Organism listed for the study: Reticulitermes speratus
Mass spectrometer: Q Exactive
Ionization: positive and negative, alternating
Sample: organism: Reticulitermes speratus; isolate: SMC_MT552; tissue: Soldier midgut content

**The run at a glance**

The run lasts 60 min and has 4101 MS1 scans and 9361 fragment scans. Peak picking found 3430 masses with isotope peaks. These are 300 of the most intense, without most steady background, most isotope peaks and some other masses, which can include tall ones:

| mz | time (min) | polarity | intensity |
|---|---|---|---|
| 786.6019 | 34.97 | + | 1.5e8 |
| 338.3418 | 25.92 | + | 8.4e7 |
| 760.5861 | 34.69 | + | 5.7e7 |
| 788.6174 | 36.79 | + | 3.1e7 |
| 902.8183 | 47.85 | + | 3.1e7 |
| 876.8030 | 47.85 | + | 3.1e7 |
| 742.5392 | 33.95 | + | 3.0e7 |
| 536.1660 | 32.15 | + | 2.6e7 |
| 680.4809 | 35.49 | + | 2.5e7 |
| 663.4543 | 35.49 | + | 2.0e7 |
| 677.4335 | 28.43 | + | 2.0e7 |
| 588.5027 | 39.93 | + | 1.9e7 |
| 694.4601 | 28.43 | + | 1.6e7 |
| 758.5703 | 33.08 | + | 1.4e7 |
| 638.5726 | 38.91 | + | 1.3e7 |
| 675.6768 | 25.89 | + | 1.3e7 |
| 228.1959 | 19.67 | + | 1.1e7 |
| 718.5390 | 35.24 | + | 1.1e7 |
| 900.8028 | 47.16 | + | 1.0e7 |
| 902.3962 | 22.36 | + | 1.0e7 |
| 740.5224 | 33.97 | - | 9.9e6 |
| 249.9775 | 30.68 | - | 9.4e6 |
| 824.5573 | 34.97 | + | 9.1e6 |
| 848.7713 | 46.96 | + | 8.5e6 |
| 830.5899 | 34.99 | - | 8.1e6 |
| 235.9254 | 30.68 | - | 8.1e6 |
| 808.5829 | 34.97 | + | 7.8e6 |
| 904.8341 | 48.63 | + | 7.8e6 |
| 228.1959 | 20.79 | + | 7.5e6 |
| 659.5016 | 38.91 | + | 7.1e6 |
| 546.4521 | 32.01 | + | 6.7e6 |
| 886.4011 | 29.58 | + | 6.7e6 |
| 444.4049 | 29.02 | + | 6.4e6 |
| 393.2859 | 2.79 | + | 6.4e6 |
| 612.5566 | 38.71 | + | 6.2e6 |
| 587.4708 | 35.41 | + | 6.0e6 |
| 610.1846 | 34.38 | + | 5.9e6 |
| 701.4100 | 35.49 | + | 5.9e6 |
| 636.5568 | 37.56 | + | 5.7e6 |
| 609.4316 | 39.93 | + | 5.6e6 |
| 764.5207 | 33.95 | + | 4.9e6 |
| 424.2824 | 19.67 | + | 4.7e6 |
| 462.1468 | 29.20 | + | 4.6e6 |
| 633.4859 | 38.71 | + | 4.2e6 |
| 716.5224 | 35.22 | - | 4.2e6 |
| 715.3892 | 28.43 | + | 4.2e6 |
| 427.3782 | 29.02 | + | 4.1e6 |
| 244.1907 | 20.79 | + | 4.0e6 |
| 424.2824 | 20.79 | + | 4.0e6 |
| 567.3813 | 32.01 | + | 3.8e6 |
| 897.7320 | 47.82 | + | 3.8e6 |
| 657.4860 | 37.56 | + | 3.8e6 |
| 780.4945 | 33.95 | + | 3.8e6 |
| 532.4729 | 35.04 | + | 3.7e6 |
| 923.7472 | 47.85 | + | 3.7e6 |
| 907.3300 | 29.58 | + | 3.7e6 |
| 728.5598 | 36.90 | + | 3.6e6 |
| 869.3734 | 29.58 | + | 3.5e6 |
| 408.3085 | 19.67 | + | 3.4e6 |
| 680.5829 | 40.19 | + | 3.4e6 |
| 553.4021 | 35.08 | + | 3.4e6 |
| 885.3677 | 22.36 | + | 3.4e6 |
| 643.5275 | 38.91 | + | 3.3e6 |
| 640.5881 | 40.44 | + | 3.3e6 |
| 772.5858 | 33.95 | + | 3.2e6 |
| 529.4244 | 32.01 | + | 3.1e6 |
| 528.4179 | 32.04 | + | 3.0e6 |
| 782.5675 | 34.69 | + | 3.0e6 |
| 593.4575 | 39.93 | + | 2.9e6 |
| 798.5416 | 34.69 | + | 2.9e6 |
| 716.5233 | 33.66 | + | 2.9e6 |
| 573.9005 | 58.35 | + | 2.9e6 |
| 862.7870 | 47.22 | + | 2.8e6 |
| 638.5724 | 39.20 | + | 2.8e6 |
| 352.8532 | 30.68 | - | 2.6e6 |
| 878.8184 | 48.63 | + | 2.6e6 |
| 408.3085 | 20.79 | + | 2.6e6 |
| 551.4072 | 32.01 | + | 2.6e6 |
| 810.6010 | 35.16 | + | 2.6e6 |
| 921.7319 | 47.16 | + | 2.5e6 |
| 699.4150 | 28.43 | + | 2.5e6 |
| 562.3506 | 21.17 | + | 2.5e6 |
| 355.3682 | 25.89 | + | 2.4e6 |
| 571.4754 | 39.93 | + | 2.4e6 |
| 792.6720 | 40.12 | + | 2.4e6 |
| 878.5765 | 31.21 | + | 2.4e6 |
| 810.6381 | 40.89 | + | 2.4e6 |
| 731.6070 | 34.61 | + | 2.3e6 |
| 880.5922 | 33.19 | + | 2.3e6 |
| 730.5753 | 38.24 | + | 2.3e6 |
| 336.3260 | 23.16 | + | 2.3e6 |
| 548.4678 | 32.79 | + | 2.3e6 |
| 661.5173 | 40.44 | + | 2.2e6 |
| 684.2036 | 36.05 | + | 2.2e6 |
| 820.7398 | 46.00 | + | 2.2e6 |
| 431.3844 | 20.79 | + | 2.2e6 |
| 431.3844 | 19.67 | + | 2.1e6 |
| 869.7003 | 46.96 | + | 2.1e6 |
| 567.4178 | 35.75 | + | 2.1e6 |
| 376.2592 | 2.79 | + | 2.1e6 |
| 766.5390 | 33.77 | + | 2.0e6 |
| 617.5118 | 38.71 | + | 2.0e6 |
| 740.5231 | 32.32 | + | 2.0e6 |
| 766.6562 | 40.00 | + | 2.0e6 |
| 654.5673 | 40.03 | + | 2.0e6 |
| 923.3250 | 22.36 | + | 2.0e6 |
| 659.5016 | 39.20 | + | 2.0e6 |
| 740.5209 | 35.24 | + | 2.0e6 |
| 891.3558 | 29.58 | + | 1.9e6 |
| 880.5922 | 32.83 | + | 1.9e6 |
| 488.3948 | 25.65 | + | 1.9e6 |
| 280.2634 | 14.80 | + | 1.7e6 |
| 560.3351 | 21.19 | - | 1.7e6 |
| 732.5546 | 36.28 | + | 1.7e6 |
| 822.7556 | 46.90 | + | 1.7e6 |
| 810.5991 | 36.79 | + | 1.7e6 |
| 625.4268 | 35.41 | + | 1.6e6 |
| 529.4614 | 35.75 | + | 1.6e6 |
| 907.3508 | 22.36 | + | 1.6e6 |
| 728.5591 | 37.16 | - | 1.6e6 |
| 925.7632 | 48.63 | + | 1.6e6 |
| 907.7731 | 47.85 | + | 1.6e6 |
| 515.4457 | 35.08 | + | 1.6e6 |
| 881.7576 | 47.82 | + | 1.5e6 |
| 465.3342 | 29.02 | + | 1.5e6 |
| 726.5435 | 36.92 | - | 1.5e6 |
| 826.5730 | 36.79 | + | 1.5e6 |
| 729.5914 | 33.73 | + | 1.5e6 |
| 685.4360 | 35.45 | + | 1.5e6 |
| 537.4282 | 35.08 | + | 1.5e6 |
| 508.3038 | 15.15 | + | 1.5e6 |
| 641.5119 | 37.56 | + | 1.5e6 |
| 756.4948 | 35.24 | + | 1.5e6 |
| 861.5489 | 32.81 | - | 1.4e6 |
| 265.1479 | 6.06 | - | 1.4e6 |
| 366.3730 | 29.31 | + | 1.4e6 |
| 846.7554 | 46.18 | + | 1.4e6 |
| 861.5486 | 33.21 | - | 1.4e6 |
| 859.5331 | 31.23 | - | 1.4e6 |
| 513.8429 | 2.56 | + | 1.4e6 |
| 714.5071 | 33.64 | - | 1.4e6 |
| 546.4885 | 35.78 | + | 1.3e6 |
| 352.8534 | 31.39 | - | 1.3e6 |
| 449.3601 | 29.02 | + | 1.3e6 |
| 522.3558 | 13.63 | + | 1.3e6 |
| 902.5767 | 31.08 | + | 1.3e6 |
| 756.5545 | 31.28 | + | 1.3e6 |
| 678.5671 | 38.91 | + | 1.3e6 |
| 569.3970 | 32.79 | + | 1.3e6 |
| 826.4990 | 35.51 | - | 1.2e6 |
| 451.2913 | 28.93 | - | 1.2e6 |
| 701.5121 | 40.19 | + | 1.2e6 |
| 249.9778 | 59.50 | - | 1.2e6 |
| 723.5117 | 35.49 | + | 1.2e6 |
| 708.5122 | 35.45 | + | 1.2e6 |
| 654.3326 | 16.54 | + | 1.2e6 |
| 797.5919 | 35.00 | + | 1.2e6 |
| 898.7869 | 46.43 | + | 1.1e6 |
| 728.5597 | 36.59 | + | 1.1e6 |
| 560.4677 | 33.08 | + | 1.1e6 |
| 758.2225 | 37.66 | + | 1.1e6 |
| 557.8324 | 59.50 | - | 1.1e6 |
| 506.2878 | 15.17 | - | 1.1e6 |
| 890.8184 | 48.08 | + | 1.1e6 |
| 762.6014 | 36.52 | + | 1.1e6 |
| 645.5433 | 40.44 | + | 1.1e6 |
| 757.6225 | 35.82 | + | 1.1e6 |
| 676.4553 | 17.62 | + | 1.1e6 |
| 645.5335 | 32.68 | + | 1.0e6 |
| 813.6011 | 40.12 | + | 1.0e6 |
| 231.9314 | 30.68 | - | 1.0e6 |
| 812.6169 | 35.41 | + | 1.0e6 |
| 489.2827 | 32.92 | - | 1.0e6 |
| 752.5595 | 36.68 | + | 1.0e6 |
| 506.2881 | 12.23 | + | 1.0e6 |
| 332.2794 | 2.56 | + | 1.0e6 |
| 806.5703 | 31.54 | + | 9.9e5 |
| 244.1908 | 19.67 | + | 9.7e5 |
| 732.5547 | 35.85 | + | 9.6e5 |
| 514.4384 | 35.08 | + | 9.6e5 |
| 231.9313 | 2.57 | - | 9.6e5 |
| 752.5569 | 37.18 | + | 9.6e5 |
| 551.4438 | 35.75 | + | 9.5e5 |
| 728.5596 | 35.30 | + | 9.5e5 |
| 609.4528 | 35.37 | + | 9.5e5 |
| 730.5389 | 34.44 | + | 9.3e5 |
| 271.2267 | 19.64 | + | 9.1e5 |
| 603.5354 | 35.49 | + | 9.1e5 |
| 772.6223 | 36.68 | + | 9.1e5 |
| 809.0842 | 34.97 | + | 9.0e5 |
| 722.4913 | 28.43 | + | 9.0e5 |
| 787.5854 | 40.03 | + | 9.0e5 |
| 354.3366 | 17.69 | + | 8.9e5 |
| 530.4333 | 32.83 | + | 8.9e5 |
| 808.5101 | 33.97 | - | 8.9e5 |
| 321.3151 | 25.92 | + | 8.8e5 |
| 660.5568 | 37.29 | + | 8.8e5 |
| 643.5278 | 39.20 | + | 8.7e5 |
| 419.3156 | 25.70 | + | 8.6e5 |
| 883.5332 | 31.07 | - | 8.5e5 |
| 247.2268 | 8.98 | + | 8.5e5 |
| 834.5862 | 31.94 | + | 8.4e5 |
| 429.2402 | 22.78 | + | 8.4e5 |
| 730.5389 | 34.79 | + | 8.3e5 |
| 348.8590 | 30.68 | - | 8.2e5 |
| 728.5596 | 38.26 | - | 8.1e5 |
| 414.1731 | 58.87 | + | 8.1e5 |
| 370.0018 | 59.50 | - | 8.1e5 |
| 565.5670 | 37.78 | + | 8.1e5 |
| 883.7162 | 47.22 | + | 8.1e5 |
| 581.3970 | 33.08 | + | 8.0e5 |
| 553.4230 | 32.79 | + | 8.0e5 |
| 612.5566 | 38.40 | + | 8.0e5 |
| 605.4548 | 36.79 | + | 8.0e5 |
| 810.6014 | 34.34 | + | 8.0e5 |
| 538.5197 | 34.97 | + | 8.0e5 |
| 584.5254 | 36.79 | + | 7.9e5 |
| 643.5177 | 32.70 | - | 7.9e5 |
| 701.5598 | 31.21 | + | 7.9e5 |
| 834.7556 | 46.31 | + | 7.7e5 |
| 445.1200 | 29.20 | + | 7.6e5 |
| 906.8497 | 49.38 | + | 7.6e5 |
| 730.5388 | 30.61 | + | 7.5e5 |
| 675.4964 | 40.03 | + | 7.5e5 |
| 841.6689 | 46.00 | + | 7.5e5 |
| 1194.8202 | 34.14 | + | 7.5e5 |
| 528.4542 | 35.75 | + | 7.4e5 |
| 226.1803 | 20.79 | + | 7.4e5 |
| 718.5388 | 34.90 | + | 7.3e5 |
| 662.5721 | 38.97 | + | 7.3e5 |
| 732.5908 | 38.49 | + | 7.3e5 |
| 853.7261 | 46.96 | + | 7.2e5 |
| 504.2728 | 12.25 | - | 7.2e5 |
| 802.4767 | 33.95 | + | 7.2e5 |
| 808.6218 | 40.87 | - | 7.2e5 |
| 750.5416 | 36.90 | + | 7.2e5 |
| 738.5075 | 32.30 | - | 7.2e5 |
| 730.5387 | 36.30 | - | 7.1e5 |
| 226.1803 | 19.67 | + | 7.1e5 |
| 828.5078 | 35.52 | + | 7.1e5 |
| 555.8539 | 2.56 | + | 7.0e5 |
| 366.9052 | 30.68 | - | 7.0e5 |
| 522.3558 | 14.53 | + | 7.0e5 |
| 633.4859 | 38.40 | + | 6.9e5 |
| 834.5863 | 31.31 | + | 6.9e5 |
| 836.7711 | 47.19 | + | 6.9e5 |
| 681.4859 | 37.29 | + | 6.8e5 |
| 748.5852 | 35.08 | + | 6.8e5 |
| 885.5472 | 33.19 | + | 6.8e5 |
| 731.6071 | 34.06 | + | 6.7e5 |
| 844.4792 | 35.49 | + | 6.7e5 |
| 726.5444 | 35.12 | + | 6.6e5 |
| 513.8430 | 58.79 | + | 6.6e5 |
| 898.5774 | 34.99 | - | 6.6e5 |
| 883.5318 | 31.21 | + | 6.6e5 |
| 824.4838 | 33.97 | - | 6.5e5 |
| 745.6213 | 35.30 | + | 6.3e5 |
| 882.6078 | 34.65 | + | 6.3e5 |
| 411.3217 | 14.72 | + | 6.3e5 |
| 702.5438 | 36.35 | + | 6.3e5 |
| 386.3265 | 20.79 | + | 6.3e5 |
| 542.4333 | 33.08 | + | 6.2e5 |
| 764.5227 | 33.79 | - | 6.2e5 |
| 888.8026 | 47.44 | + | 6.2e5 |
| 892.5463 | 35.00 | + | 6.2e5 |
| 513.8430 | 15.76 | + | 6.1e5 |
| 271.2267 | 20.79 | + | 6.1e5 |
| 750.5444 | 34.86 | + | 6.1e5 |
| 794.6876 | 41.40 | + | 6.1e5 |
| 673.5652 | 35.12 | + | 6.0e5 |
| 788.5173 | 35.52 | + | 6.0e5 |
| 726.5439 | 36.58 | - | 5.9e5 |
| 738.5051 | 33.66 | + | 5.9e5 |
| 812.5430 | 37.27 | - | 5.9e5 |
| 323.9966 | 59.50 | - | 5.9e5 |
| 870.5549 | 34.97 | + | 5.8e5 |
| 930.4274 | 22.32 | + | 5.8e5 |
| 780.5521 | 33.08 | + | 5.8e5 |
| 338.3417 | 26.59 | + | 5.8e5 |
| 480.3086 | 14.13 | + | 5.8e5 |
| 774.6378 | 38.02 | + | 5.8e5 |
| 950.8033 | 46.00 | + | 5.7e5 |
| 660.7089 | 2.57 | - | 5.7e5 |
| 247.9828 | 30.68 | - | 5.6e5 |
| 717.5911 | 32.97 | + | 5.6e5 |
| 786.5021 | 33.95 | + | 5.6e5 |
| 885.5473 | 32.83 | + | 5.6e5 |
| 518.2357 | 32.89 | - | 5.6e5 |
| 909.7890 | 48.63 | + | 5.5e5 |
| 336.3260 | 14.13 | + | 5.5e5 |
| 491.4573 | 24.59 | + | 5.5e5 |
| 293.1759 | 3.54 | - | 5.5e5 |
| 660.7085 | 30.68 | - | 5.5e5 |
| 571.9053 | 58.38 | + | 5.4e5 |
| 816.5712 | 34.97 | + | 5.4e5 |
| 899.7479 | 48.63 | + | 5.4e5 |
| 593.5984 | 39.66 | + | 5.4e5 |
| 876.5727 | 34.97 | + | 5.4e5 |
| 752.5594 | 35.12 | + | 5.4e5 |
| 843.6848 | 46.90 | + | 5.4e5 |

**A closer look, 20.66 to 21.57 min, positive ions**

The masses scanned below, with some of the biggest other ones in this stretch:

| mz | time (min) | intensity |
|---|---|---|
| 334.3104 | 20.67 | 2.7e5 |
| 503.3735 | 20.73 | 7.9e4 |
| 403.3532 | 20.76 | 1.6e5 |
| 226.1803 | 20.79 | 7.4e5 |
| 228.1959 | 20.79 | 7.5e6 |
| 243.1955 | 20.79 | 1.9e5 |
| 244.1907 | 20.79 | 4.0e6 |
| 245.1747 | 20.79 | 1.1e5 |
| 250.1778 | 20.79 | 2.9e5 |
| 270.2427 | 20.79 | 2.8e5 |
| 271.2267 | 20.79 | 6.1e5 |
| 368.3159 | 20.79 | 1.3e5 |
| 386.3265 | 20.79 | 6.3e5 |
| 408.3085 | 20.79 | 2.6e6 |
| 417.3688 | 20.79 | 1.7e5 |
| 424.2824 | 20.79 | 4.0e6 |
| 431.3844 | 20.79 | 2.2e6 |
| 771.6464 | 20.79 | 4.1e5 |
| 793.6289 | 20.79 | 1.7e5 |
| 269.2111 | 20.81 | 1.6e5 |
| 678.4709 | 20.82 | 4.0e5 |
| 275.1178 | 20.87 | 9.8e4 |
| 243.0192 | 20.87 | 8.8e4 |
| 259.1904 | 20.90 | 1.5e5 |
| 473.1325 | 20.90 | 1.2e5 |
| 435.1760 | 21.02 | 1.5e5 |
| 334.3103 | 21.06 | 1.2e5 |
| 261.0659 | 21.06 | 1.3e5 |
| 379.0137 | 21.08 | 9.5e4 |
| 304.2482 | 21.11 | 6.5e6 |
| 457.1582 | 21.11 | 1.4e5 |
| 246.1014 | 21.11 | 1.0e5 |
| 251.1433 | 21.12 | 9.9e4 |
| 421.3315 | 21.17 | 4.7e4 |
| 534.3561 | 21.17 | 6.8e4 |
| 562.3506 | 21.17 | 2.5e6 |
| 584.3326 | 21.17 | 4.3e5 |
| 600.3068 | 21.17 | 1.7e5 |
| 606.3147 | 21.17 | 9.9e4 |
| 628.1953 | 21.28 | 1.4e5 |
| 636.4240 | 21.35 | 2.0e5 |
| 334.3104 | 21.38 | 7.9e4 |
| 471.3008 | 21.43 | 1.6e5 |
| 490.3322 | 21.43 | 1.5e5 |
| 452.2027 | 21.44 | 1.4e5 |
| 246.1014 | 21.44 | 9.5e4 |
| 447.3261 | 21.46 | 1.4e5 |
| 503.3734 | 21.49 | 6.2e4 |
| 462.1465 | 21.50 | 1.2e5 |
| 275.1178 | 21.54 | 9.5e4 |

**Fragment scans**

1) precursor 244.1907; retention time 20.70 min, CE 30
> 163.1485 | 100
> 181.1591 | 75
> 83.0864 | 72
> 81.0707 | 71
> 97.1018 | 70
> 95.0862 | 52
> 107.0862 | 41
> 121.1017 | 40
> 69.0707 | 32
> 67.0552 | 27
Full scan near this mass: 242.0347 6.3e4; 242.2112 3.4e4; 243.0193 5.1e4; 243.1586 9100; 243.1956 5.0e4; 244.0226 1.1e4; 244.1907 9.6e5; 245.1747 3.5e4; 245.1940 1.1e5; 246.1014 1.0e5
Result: C13H26NO3+; most likely C13H25NO3 as [M+H]+. No structure assigned. Likely class: Fatty Acyls.
Peak assignments:
67.0552 C5H7+ (loss of C8H19NO3)
69.0707 C5H9+ (loss of C8H17NO3)
81.0707 C6H9+ (loss of C7H17NO3)
83.0864 C6H11+ (loss of C7H15NO3)
95.0862 C7H11+ (loss of C6H15NO3)
97.1018 C7H13+ (loss of C6H13NO3)
107.0862 C8H11+
121.1017 C9H13+
163.1485 C12H19+
181.1591 C12H21O+ (loss of CH5NO2)
Candidates for C13H25NO3 [M+H]+, with the chance of each:
13-amino-13-oxotridecanoic acid, NC(=O)CCCCCCCCCCCC(=O)O (in silico) 0.13
none of these 0.87

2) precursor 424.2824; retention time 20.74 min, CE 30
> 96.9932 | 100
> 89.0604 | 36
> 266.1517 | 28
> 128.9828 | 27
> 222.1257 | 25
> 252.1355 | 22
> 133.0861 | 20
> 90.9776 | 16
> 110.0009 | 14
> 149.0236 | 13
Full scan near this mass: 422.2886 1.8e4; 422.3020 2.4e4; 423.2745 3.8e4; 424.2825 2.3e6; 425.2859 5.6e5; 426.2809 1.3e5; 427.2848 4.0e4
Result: C22H43KNO4+; most likely C22H43NO4 as [M+K]+. No structure assigned. This ion alone may not settle the call.
Peak assignments:
96.9932 C4HO3+
110.0009 C3H5KNO+
222.1257 C11H21KNO+
266.1517 C13H25KNO2+ (loss of C9H18O2)

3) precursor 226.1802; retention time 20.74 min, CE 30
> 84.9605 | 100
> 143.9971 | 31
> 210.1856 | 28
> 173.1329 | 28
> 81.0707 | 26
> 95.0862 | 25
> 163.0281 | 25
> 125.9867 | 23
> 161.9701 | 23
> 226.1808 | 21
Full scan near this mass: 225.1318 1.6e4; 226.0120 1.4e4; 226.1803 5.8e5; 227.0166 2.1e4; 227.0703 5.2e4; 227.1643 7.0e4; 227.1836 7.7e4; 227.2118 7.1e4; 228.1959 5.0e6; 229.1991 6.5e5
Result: Elutes with scan 1, and together they fit one molecule, C13H25NO3, as [M+H]+ there and [M+H-H2O]+ here. The ion is then C13H24NO2+.

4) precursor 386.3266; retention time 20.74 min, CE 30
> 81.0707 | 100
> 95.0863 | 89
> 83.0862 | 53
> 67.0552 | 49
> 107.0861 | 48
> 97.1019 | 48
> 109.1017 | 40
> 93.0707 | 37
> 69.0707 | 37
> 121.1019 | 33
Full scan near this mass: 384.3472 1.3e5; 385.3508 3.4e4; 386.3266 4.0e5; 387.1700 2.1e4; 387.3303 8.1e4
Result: Comes out with scan 2, and together they fit one molecule, C22H43NO4, as [M+K]+ there and [M+H]+ here. That would make the ion C22H44NO4+.
Peak assignments:
67.0552 C5H7+
69.0707 C5H9+
81.0707 C6H9+
83.0862 C6H11+
93.0707 C7H9+
95.0863 C7H11+
97.1019 C7H13+
107.0861 C8H11+
109.1017 C8H13+
121.1019 C9H13+

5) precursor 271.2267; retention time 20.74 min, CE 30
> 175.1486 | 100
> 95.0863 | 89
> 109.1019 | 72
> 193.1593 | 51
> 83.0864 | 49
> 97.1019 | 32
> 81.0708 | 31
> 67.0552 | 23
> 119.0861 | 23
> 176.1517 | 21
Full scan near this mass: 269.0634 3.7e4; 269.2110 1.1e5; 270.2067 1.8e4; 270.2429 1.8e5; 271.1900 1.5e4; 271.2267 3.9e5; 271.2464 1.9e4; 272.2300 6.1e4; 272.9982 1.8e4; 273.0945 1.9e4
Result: The ion is C16H31O3+.
Peak assignments:
67.0552 C5H7+
81.0708 C6H9+ (loss of C10H22O3)
83.0864 C6H11+ (loss of C10H20O3)
95.0863 C7H11+ (loss of C9H20O3)
97.1019 C7H13+ (loss of C9H18O3)
109.1019 C8H13+ (loss of C8H18O3)
119.0861 C9H11+
175.1486 C13H19+
193.1593 C13H21O+

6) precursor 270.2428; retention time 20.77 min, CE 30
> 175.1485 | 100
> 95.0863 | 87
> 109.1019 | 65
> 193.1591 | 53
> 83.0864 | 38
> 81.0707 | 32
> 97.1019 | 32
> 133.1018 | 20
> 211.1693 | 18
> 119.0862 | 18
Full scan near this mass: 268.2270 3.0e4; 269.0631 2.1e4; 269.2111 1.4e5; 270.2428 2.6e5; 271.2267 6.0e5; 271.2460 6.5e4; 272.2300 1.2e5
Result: The ion is C16H32NO2+.
Peak assignments:
81.0707 C6H9+ (loss of C10H23NO2)
83.0864 C6H11+ (loss of C10H21NO2)
95.0863 C7H11+ (loss of C9H21NO2)
97.1019 C7H13+ (loss of C9H19NO2)
109.1019 C8H13+ (loss of C8H19NO2)
119.0862 C9H11+
133.1018 C10H13+
175.1485 C13H19+
193.1591 C13H21O+
211.1693 C13H23O2+ (loss of C3H9N)

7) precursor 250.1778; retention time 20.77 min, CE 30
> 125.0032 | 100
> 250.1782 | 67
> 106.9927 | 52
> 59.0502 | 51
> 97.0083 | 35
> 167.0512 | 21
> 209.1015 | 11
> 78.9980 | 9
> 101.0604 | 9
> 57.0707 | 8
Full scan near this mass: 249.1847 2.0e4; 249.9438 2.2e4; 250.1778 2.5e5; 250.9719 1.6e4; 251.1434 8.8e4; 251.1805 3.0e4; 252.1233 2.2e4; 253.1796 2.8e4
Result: The ion is C13H25NNaO2+. This ion alone may not settle the call. Some main peaks are unassigned, so the spectrum may be mixed.

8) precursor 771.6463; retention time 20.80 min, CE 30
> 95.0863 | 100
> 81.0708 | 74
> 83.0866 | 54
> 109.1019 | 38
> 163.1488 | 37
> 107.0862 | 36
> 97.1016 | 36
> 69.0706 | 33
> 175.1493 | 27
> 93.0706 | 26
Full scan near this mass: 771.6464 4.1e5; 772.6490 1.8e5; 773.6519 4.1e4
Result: No confident match or formula.

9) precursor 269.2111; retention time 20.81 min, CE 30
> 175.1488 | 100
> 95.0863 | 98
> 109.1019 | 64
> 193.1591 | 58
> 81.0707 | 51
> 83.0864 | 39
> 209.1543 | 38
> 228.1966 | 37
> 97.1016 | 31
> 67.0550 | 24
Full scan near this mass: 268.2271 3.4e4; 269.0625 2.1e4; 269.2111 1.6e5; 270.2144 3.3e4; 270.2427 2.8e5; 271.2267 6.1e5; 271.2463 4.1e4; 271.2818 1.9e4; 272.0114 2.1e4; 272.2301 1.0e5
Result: Best ion formula, uncertain: C16H29O3+.
Peak assignments:
67.0550 C5H7+
81.0707 C6H9+ (loss of C10H20O3)
83.0864 C6H11+ (loss of C10H18O3)
95.0863 C7H11+ (loss of C9H18O3)
97.1016 C7H13+ (loss of C9H16O3)
109.1019 C8H13+ (loss of C8H16O3)
175.1488 C13H19+
193.1591 C13H21O+ (loss of C3H8O2)
209.1543 C13H21O2+ (loss of C3H8O)

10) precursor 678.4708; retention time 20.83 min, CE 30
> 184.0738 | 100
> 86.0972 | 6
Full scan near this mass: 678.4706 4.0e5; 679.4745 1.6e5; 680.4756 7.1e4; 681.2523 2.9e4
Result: The ion is C35H69NO9P+.
Peak assignments:
86.0972 C5H12N+
184.0738 C5H15NO4P+

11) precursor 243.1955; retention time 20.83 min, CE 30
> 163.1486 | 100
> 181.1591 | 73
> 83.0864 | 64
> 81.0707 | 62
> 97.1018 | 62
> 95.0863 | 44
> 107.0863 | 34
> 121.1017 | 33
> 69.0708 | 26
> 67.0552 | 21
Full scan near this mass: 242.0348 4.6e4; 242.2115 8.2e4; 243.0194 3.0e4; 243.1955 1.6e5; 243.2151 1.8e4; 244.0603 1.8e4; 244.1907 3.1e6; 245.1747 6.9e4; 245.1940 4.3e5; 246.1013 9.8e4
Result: The ion is C14H27O3+.
Peak assignments:
67.0552 C5H7+ (loss of C9H20O3)
69.0708 C5H9+ (loss of C9H18O3)
81.0707 C6H9+ (loss of C8H18O3)
83.0864 C6H11+ (loss of C8H16O3)
95.0863 C7H11+ (loss of C7H16O3)
97.1018 C7H13+ (loss of C7H14O3)
107.0863 C8H11+
121.1017 C9H13+
163.1486 C12H19+
181.1591 C12H21O+ (loss of C2H6O2)

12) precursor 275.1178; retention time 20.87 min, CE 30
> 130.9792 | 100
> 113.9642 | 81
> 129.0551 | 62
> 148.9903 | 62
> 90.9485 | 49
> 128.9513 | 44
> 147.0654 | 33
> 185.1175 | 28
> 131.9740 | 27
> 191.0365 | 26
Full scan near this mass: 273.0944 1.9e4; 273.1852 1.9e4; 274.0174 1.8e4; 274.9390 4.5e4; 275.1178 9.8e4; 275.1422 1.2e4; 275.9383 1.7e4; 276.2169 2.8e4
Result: Likely iron adduct ion: FeC11H25NO3+.

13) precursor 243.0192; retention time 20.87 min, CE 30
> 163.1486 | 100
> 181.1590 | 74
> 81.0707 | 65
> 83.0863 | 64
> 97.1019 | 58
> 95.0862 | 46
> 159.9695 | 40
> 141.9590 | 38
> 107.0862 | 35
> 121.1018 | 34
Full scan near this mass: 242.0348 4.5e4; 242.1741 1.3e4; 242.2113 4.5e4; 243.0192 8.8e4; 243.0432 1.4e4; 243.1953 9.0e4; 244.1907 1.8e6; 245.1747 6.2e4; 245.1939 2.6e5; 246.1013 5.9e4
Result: Likely inorganic or metal-containing ion. This scan alone may not settle the call. The spectrum may be mixed.

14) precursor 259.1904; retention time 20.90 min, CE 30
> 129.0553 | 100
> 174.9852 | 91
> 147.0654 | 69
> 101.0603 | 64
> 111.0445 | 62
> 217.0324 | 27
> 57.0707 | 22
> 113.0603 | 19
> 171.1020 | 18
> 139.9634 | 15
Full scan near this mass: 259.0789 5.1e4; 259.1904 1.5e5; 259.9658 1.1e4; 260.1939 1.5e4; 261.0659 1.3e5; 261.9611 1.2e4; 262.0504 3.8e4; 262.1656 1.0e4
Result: Tentatively dibutyladipate, CCCCOC(=O)CCCCC(=O)OCCCC (C14H26O4, [M+H]+).
Peak assignments:
57.0707 C4H9+
101.0603 C5H9O2+ (loss of C9H18O2)
111.0445 C6H7O2+
113.0603 C6H9O2+ (loss of C8H18O2)
129.0553 C6H9O3+ (loss of C8H18O)
147.0654 C6H11O4+ (loss of C8H16)
171.1020 C9H15O3+ (loss of C5H12O)
Candidates for C14H26O4 [M+H]+, with the chance of each:
dibutyladipate, CCCCOC(=O)CCCCC(=O)OCCCC 0.54
Diisobutyl adipate, CC(C)COC(=O)CCCCC(=O)OCC(C)C 0.19
none of these 0.27

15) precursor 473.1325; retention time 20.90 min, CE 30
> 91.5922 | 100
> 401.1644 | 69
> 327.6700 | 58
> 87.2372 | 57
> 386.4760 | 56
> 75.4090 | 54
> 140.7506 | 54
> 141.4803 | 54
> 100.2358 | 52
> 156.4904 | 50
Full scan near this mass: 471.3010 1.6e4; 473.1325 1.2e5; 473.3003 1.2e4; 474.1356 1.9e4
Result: The ion is C21H26KN2O8+. This ion alone may not settle the call. Some main peaks are unassigned, so the spectrum may be mixed.

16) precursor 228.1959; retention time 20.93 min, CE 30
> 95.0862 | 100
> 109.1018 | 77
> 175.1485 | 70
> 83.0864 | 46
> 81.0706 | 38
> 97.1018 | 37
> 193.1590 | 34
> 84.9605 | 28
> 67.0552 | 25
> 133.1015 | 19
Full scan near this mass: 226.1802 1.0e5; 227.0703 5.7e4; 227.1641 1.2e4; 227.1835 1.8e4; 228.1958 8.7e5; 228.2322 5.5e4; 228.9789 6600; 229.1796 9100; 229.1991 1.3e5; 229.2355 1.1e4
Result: The ion is C13H26NO2+.
Peak assignments:
67.0552 C5H7+ (loss of C8H19NO2)
81.0706 C6H9+ (loss of C7H17NO2)
83.0864 C6H11+ (loss of C7H15NO2)
95.0862 C7H11+ (loss of C6H15NO2)
97.1018 C7H13+ (loss of C6H13NO2)
109.1018 C8H13+ (loss of C5H13NO2)
133.1015 C10H13+
175.1485 C13H19+ (loss of 2 H2O + NH3)
193.1590 C13H21O+ (loss of H2O + NH3)

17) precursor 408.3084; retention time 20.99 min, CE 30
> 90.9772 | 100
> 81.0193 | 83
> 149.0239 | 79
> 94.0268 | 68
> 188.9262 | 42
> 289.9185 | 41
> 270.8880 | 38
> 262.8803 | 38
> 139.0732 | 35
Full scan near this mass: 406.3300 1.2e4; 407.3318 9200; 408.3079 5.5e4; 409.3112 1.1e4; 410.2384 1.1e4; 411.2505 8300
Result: This mass peaks at the same time as that of scan 2, and together they fit one molecule, C22H43NO4, as [M+K]+ there and [M+Na]+ here. The ion is then C22H43NNaO4+.

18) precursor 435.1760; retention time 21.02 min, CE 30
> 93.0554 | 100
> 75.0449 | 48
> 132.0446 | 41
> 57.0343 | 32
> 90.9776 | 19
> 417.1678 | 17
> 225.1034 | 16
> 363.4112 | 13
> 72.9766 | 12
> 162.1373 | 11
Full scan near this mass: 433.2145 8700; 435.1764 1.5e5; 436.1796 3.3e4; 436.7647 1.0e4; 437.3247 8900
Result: Best ion formula, uncertain: C21H27N2O8+.
Peak assignments:
57.0343 C3H5O+
75.0449 C3H7O2+
93.0554 C3H9O3+
132.0446 C8H6NO+
225.1034 C14H13N2O+
417.1678 C21H25N2O7+ (loss of H2O)
Candidates for C21H26N2O8 [M+H]+, with the chance of each:
O=C(Nc1ccc(Cc2ccc(NC(=O)OCC(O)CO)cc2)cc1)OCC(O)CO (in silico) 0.18
none of these 0.82

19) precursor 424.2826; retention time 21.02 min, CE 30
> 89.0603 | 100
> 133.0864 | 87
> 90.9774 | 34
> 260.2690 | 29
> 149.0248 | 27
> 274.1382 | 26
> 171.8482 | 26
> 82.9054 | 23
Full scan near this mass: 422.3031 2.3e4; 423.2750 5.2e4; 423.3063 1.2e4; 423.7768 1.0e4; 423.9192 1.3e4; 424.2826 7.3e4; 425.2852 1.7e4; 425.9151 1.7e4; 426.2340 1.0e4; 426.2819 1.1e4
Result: Unassigned.

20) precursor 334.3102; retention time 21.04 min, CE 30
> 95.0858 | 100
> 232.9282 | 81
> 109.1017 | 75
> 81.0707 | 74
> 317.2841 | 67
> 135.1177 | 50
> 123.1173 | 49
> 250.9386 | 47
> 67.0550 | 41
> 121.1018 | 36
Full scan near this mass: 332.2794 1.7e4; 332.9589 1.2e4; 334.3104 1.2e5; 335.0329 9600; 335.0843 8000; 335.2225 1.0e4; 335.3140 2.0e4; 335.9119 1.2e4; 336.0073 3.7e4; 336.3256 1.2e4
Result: The ion is C22H40NO+.
Peak assignments:
67.0550 C5H7+
81.0707 C6H9+
95.0858 C7H11+
109.1017 C8H13+
121.1018 C9H13+
123.1173 C9H15+
135.1177 C10H15+ (loss of C12H25NO)
317.2841 C22H37O+ (loss of NH3)

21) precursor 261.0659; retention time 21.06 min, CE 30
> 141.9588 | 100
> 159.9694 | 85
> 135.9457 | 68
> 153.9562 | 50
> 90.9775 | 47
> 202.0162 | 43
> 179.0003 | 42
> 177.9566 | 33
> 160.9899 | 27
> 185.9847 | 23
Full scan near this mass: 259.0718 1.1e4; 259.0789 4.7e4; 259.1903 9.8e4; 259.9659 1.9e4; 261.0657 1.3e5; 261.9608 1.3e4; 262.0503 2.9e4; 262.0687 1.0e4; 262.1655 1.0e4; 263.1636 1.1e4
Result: Likely iron adduct ion: FeC9H19NO4+.

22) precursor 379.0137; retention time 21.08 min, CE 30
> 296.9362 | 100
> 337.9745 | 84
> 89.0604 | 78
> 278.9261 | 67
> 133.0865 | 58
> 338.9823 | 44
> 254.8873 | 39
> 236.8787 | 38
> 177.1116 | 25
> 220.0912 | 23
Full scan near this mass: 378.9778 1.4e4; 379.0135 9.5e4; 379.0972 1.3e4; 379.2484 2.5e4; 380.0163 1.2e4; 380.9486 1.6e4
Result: Likely inorganic or metal-containing ion.

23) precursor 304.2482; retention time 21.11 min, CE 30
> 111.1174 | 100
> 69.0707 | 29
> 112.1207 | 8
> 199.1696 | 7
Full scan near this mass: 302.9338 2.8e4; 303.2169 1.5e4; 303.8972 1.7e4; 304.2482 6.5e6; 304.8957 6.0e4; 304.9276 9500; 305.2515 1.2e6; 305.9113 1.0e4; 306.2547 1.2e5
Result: Likely 2,2,4-Trimethyl-1,3-pentadienol diisobutyrate, CC(C)C(=O)OCC(C)(C)C(OC(=O)C(C)C)C(C)C (C16H30O4, [M+NH4]+). Likely class: Carboxylic acids and derivatives.
Peak assignments:
69.0707 C5H9+
111.1174 C8H15+ (loss of C8H19NO4)
199.1696 C12H23O2+ (loss of C4H11NO2)
Candidates for C16H30O4 [M+NH4]+, with the chance of each:
2,2,4-Trimethyl-1,3-pentadienol diisobutyrate, CC(C)C(=O)OCC(C)(C)C(OC(=O)C(C)C)C(C)C 0.87
(3-butanoyloxy-2,2,4-trimethylpentyl) butanoate, CCCC(=O)OCC(C)(C)C(OC(=O)CCC)C(C)C 0.04
none of these 0.09

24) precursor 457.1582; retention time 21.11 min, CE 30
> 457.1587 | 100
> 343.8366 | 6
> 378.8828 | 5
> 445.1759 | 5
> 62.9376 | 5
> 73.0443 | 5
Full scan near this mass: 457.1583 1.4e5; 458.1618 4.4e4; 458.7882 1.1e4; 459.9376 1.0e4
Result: The ion is C21H26N2NaO8+. This ion alone may not settle the call.

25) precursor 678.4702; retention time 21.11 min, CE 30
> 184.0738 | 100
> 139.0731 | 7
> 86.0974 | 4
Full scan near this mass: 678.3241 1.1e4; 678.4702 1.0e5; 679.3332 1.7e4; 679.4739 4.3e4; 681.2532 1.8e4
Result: Best ion formula, uncertain: C35H69NO9P+.
Peak assignments:
86.0974 C5H12N+
184.0738 C5H15NO4P+

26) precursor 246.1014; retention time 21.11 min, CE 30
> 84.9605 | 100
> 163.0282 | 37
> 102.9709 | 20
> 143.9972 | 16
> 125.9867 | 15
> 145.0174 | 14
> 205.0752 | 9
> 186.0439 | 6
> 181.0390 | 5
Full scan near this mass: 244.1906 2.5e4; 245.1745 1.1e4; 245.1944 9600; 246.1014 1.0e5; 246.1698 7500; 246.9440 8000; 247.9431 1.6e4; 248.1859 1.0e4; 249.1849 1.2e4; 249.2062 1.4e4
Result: Likely calcium adduct ion: CaC9H20NO4+.

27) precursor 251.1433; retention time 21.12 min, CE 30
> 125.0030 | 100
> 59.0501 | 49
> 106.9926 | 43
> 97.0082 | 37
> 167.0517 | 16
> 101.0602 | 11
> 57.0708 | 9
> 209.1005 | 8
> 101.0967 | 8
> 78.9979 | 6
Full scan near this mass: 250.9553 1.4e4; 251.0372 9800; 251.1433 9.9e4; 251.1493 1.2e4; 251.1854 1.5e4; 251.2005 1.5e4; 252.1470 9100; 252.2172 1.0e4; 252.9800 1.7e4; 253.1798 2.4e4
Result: Not annotated.

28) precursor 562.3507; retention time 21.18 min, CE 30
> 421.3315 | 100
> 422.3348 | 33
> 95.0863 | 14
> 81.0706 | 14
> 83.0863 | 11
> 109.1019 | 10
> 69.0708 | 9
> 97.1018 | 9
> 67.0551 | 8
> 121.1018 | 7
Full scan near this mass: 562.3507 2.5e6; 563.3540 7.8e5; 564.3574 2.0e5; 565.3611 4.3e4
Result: The ion is C28H53NO8P+. Likely class: Glycerophospholipids.
Peak assignments:
67.0551 C5H7+
69.0708 C5H9+
81.0706 C6H9+
83.0863 C6H11+
95.0863 C7H11+
97.1018 C7H13+
109.1019 C8H13+
121.1018 C9H13+
421.3315 C26H45O4+ (loss of C2H8NO4P)

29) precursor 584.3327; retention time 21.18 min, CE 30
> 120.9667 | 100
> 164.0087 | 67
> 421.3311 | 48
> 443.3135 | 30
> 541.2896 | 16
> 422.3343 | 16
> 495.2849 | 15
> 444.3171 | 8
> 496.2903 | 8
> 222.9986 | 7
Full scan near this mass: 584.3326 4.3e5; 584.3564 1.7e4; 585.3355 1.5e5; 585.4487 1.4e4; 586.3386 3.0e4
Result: Appears at about the same time as scan 28, and the two masses fit one molecule, C28H52NO8P, as [M+H]+ there and [M+Na]+ here. That would make the ion C28H52NNaO8P+.
Peak assignments:
164.0087 C2H8NNaO4P+
222.9986 C4H9NaO7P+
421.3311 C24H46NaO4+ (loss of C4H6NO4P)
443.3135 C26H44NaO4+ (loss of C2H8NO4P)
495.2849 C25H45NaO6P+ (loss of C3H7NO2)

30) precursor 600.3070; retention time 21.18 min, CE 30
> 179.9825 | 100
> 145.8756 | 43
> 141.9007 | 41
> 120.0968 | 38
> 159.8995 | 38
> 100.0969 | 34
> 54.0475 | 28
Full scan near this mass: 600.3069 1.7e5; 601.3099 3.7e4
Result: Comes out with scan 28, and the two masses fit one molecule, C28H52NO8P, as [M+H]+ there and [M+K]+ here. That would make the ion C28H52KNO8P+.

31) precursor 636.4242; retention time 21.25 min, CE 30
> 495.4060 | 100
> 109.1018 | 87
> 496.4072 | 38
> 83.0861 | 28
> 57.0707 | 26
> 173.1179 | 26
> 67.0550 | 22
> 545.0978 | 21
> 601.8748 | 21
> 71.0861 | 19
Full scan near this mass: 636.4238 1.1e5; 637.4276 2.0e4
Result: The ion is C32H63NO9P+. Likely class: Glycerophospholipids.
Peak assignments:
57.0707 C4H9+
67.0550 C5H7+
71.0861 C5H11+
83.0861 C6H11+
109.1018 C8H13+
173.1179 C9H17O3+
495.4060 C30H55O5+ (loss of C2H8NO4P)

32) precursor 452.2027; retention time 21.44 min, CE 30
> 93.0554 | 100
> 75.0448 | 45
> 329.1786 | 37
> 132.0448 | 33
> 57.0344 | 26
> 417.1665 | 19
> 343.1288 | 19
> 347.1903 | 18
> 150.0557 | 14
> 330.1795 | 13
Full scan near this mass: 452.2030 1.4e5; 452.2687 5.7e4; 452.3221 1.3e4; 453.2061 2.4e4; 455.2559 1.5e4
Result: C21H30N3O8+; most likely C21H26N2O8 as [M+NH4]+. No structure assigned. This scan alone may not settle the call.
Peak assignments:
57.0344 C3H5O+
75.0448 C3H7O2+
93.0554 C3H9O3+
132.0448 C8H6NO+
150.0557 C8H8NO2+
417.1665 C21H25N2O7+ (loss of H2O + NH3)
Candidates for C21H26N2O8 [M+NH4]+, with the chance of each:
O=C(Nc1ccc(Cc2ccc(NC(=O)OCC(O)CO)cc2)cc1)OCC(O)CO (in silico) 0.17
O=C(Nc1ccc(Cc2ccc(NC(=O)OC(CO)CO)cc2)cc1)OC(CO)CO 0.05
none of these 0.78

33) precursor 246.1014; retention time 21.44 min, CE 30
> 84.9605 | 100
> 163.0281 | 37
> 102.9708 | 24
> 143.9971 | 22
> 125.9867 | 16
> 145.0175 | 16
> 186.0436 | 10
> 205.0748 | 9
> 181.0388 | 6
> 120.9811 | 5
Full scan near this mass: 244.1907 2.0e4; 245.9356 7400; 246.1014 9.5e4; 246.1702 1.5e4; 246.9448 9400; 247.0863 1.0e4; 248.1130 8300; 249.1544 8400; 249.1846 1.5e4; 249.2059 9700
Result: Likely calcium adduct ion: CaC9H20NO4+.

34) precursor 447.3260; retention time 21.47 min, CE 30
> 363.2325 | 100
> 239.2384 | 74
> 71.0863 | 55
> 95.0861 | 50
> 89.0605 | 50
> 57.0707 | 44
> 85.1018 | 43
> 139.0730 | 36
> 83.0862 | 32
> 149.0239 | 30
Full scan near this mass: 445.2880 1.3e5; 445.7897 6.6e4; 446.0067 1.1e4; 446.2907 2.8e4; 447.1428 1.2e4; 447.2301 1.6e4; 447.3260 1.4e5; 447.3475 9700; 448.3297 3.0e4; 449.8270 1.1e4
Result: Not annotated.

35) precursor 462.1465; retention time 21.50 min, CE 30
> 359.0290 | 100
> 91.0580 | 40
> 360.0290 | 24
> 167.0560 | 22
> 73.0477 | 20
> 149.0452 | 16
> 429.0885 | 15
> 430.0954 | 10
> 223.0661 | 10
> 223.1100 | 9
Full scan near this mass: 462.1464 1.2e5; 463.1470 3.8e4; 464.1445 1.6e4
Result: Likely siloxane background ion.

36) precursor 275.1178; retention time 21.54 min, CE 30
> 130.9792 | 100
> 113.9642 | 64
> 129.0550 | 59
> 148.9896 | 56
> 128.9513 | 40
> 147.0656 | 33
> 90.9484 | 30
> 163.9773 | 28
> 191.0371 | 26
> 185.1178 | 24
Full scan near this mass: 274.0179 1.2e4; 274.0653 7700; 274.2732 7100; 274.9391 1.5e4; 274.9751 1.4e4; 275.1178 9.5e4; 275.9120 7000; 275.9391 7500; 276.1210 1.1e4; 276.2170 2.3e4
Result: Likely iron adduct ion: FeC11H25NO3+.

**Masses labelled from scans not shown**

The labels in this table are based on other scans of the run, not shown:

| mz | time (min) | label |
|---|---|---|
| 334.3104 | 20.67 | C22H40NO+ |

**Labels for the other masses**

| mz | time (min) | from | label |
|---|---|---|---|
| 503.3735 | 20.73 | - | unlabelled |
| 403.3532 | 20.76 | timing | probably [M+NH4]+ of the molecule that gives 424.2824 (C22H43NO4) |
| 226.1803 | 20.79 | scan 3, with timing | probably [M+H-H2O]+ of the molecule that gives 244.1907 (C13H25NO3) |
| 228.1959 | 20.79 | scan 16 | C13H26NO2+ |
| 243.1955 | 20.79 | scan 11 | C14H27O3+ |
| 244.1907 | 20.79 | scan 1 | probably C13H25NO3 [M+H]+ |
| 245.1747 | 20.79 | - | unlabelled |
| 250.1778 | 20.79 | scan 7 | probably C13H25NNaO2+ (the spectrum may be mixed) |
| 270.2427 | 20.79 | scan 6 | C16H32NO2+ |
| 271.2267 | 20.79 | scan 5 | C16H31O3+ |
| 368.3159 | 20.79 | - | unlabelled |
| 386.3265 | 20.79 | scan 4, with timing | probably [M+H]+ of the molecule that gives 424.2824 (C22H43NO4) |
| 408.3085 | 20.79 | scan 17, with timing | probably [M+Na]+ of the molecule that gives 424.2824 (C22H43NO4) |
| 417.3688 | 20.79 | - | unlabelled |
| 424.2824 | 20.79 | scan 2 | probably C22H43NO4 [M+K]+ |
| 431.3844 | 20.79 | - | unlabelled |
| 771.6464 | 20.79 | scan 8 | unlabelled |
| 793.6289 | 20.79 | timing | probably [2M+Na]+ of the molecule that gives 424.2824 (C22H43NO4) |
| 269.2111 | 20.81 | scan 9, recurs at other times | tentatively C16H29O3+ (perhaps background, or a peak's tail) |
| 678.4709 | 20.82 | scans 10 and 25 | C35H69NO9P+ |
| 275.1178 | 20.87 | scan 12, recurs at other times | probably an iron adduct ion (perhaps background, or a peak's tail) |
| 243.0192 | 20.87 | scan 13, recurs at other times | probably an inorganic or metal-containing ion (perhaps background, or a peak's tail) |
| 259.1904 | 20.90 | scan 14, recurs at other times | tentatively dibutyladipate, C14H26O4 [M+H]+, usually a lab contaminant (perhaps background, or a peak's tail) |
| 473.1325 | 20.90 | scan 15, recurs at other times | probably C21H26KN2O8+ (the spectrum may be mixed) (perhaps background, or a peak's tail) |
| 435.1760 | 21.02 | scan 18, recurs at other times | tentatively C21H27N2O8+ (perhaps background, or a peak's tail) |
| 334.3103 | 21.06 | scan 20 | C22H40NO+ |
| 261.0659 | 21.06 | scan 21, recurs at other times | probably an iron adduct ion (perhaps background, or a peak's tail) |
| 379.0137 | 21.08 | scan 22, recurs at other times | probably an inorganic or metal-containing ion (perhaps background, or a peak's tail) |
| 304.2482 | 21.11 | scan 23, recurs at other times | likely 2,2,4-Trimethyl-1,3-pentadienol diisobutyrate, C16H30O4 [M+NH4]+, usually a lab contaminant (perhaps background, or a peak's tail) |
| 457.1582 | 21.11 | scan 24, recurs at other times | probably C21H26N2NaO8+ (perhaps background, or a peak's tail) |
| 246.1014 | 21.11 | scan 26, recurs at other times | probably a calcium adduct ion (perhaps background, or a peak's tail) |
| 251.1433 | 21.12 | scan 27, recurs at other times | unlabelled (perhaps background, or a peak's tail) |
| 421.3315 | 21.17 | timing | probably an in-source fragment of the molecule that gives 562.3506 (C28H52NO8P) |
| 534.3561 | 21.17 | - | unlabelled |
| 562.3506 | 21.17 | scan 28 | C28H53NO8P+, which with 584.3326, 600.3068, 606.3147 and 421.3315 fits [M+H]+ of C28H52NO8P |
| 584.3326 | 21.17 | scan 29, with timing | probably [M+Na]+ of the molecule that gives 562.3506 (C28H52NO8P) |
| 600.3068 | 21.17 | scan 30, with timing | probably [M+K]+ of the molecule that gives 562.3506 (C28H52NO8P) |
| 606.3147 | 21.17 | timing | probably [M+2Na-H]+ of the molecule that gives 562.3506 (C28H52NO8P) |
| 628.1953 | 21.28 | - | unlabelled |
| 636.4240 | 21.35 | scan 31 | C32H63NO9P+ |
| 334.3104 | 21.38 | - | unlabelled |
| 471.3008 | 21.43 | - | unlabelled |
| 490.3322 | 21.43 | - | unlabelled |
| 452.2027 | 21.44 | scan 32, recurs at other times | probably C21H26N2O8 [M+NH4]+ (perhaps background, or a peak's tail) |
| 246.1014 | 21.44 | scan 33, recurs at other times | probably a calcium adduct ion (perhaps background, or a peak's tail) |
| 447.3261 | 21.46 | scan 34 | unlabelled |
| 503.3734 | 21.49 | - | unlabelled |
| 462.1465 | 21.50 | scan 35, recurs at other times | probably a siloxane background ion (perhaps background, or a peak's tail) |
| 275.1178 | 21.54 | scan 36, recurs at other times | probably an iron adduct ion (perhaps background, or a peak's tail) |

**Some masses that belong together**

- At 20.79 min, 2 masses probably come from one molecule, C13H25NO3: 244.1907 [M+H]+ and 226.1803 [M+H-H2O]+.
- At 20.79 min, 5 masses probably come from one molecule, C22H43NO4: 424.2824 [M+K]+, 386.3265 [M+H]+, 408.3085 [M+Na]+, 403.3532 [M+NH4]+ and 793.6289 [2M+Na]+.
- At 21.17 min, 5 masses probably come from one molecule, C28H52NO8P: 562.3506 [M+H]+, 584.3326 [M+Na]+, 600.3068 [M+K]+, 606.3147 [M+2Na-H]+ and 421.3315 fragment.